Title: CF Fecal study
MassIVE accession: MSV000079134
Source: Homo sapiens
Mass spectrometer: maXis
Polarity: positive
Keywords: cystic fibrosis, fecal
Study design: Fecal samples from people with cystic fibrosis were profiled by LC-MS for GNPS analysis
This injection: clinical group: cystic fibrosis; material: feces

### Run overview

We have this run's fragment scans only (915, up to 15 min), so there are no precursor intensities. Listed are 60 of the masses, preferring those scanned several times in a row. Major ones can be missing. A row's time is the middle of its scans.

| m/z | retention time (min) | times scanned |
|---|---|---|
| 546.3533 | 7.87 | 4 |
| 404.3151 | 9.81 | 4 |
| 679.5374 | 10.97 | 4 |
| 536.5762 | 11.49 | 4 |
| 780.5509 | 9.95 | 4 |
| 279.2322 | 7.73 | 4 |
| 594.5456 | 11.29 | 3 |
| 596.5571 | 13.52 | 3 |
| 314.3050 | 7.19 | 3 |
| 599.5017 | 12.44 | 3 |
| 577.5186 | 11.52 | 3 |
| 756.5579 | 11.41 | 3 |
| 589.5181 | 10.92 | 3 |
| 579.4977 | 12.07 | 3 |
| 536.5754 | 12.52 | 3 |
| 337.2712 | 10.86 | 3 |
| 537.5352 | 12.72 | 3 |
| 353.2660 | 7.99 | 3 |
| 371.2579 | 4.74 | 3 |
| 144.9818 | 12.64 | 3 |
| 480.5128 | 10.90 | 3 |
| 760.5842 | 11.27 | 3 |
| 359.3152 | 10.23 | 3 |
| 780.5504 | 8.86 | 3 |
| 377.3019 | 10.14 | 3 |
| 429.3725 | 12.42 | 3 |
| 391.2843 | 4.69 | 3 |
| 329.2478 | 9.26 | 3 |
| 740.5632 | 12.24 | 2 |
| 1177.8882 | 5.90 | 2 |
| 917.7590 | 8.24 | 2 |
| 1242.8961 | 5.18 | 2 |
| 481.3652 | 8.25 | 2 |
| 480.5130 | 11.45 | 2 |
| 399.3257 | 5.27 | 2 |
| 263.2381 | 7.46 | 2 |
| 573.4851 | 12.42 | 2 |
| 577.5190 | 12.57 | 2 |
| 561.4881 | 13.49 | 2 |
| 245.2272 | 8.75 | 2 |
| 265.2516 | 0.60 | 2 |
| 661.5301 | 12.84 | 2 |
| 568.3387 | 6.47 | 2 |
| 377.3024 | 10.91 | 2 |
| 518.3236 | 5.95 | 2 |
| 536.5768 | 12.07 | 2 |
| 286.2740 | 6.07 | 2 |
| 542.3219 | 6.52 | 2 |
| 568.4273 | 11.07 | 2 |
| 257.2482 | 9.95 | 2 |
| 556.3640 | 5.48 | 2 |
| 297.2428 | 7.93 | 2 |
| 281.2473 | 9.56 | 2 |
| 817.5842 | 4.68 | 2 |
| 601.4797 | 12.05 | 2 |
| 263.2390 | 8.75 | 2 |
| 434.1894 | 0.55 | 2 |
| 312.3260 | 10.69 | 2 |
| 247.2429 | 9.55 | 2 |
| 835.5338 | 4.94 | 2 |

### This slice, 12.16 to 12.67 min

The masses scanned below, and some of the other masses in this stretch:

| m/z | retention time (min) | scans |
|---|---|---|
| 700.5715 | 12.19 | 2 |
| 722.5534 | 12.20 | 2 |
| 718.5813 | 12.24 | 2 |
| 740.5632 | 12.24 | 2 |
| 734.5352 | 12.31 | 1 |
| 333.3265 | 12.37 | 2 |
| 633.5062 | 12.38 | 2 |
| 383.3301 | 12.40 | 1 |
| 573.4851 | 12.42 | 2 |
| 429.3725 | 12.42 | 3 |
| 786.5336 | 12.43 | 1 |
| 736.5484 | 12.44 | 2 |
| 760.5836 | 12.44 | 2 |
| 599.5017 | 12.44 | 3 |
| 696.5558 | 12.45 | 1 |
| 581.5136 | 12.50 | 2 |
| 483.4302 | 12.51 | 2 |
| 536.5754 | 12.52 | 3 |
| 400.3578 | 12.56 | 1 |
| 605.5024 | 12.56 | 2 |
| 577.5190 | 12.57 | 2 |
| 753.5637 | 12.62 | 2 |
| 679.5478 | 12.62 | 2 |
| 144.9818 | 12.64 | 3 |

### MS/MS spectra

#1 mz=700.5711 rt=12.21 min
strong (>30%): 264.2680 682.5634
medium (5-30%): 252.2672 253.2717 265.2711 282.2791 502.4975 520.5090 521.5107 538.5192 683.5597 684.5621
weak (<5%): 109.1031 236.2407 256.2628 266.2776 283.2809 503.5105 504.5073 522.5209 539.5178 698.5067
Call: hexosylceramide; HexCer 18:1;O2/16:0; C40H77NO8; [M+H]+.
Annotated peaks: 682.5634: C40H76NO7+ loss of H2O; 538.5192: C34H68NO3+ loss of C6H10O5; 520.5090: C34H66NO2+ loss of C6H12O6; 502.4975: C34H64NO+ loss of C6H14O7; 282.2791: C18H36NO+; 264.2680: C18H34N+; 256.2628: C16H34NO+; 252.2672: C17H34N+

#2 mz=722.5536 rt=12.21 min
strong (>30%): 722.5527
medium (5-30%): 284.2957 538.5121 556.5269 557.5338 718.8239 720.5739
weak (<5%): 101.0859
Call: Appears at about the same time as scan 1, and the two masses fit one molecule, C40H77NO8, as [M+H]+ there and [M+Na]+ here. The ion is then C40H77NNaO8+.
Annotated peaks: 722.5527: C40H77NNaO8+ precursor; 556.5269: C34H70NO4+ loss of C6H7NaO4; 538.5121: C38H66O+•; 284.2957: C18H38NO+

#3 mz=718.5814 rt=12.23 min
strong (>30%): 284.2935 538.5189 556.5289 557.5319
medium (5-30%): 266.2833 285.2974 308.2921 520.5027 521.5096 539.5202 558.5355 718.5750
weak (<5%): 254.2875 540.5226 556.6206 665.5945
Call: A weak lead: HexCer 34:0;O3, C40H79NO9, [M+H]+. (p = 0.57).
Annotated peaks: 718.5750: C40H80NO9+ precursor; 556.5289: C34H70NO4+ loss of C6H10O5; 538.5189: C34H68NO3+ loss of C6H12O6; 521.5096: C38H65+; 284.2935: C18H38NO+; 266.2833: C18H36N+

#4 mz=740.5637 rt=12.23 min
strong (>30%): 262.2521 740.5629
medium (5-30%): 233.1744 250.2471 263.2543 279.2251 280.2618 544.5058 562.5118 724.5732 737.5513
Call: Comes out with scan 3, and together they fit one molecule, C40H79NO9, as [M+H]+ there and [M+Na]+ here. Without that clue: Likely formula C42H77NO9 ([M+H]+, ion C42H78NO9+). A better scan would help confirm this. (p = 0.73).
Annotated peaks: 740.5629: C42H78NO9+ precursor; 562.5118: C40H66O+•; 280.2618: C18H34NO+; 262.2521: C18H32N+; 233.1744: C12H25O4+

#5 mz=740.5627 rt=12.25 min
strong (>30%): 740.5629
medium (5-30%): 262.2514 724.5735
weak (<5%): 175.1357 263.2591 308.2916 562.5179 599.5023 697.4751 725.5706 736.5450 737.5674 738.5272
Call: Elutes with scan 3, and the two masses fit one molecule, C40H79NO9, as [M+H]+ there and [M+Na]+ here. Without that clue: Best ion formula, uncertain: C42H78NO9+. A better scan would help confirm this. (p = 0.71).
Annotated peaks: 740.5629: C42H78NO9+ precursor; 599.5023: C39H67O4+; 562.5179: C36H68NO3+ loss of C6H10O6; 262.2514: C18H32N+; 175.1357: C12H17N+•

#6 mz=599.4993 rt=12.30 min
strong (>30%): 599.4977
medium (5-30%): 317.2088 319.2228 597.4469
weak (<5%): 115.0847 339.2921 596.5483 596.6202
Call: Best ion formula, uncertain: C37H68NaO4+. This ion alone may not settle the call. (p = 0.67).
Annotated peaks: 599.4977: C37H68NaO4+ precursor; 319.2228: C18H32NaO3+

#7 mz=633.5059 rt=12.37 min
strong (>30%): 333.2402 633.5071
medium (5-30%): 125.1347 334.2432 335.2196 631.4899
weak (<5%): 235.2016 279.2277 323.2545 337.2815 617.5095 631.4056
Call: Best ion formula, uncertain: C37H70NaO6+. (p = 0.70).
Annotated peaks: 633.5071: C37H70NaO6+ precursor; 323.2545: C18H36NaO3+; 279.2277: C16H32NaO2+; 235.2016: C14H28NaO+

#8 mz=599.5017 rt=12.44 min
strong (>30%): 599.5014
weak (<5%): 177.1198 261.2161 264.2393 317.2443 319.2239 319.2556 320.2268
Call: Ion formula C37H68NaO4+; adduct and structure open. This ion alone may not settle the call.

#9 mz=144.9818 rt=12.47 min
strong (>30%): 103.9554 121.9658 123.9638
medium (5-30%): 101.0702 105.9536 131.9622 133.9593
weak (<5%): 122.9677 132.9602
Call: Likely inorganic or metal-containing ion. (p = 0.80)

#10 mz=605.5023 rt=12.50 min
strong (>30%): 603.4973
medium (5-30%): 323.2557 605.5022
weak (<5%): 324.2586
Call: Best ion formula, uncertain: C36H68NaO5+. The selected precursor is its M+2 isotope peak. (p = 0.77)

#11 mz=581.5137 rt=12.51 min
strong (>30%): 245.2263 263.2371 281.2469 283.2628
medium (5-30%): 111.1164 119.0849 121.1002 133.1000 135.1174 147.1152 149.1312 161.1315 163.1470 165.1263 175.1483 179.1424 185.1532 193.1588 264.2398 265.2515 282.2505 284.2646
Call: [M+H]+ of C36H68O5; a weak lead is 12-[(Z,12R)-12-hydroxyoctadec-9-enoyl]oxyoctadecanoic acid, CCCCCCC(O)CC=CCCCCCCCC(=O)OC(CCCCCC)CCCCCCCCCCC(=O)O or something close to it. (p = 0.52). Likely class: Fatty Acyls.
Ranked candidates for C36H68O5 [M+H]+: 12-[(Z,12R)-12-hydroxyoctadec-9-enoyl]oxyoctadecanoic acid, CCCCCCC(O)CC=CCCCCCCCC(=O)OC(CCCCCC)CCCCCCCCCCC(=O)O (0.24); none of these (0.76)
Annotated peaks: 283.2628: C18H35O2+; 281.2469: C18H33O2+; 265.2515: C18H33O+; 263.2371: C18H31O+; 245.2263: C18H29+; 193.1588: C13H21O+; 185.1532: C11H21O2+; 179.1424: C12H19O+; 175.1483: C13H19+; 165.1263: C11H17O+; 163.1470: C12H19+; 161.1315: C12H17+; 135.1174: C10H15+; 133.1000: C10H13+; 121.1002: C9H13+; 119.0849: C9H11+; 111.1164: C8H15+

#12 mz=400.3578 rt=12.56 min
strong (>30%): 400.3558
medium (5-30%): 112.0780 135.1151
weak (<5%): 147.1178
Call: Best ion formula, uncertain: C27H46NO+.

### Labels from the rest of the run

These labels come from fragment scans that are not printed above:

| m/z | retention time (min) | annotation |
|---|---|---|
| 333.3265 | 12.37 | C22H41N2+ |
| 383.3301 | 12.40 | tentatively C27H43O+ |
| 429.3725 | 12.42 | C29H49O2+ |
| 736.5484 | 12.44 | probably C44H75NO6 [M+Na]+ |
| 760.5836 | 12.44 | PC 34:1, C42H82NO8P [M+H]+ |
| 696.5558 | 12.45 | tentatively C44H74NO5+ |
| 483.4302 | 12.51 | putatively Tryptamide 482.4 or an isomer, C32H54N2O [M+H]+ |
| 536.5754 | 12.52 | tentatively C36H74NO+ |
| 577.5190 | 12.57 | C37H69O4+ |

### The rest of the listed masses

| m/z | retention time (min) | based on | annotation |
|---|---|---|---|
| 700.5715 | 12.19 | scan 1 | HexCer 18:1;O2/16:0, C40H77NO8 [M+H]+ |
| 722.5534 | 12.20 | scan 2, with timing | probably [M+Na]+ of the molecule that gives 700.5715 (HexCer 18:1;O2/16:0) |
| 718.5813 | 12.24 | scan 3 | tentatively HexCer 34:0;O3, C40H79NO9 [M+H]+ |
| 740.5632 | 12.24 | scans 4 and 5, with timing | probably C42H77NO9 [M+H]+, though it may just be [M+Na]+ of the molecule that gives 718.5813 (tentatively HexCer 34:0;O3) |
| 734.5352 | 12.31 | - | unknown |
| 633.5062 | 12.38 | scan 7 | tentatively C37H70NaO6+ |
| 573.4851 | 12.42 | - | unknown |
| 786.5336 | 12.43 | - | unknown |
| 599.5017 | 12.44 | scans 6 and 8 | tentatively C37H68NaO4+ |
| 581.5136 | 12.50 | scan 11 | tentatively 12-[(Z,12R)-12-hydroxyoctadec-9-enoyl]oxyoctadecanoic acid or an isomer, C36H68O5 [M+H]+ |
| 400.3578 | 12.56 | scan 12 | tentatively C27H46NO+ |
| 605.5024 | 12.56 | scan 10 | perhaps an isotope peak of C36H68NaO5+ |
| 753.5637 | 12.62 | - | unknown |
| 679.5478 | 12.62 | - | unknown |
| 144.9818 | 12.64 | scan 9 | probably an inorganic or metal-containing ion |

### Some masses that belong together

- At 12.19 min, 2 masses probably come from one molecule, HexCer 18:1;O2/16:0 (C40H77NO8): 700.5715 [M+H]+ and 722.5534 [M+Na]+.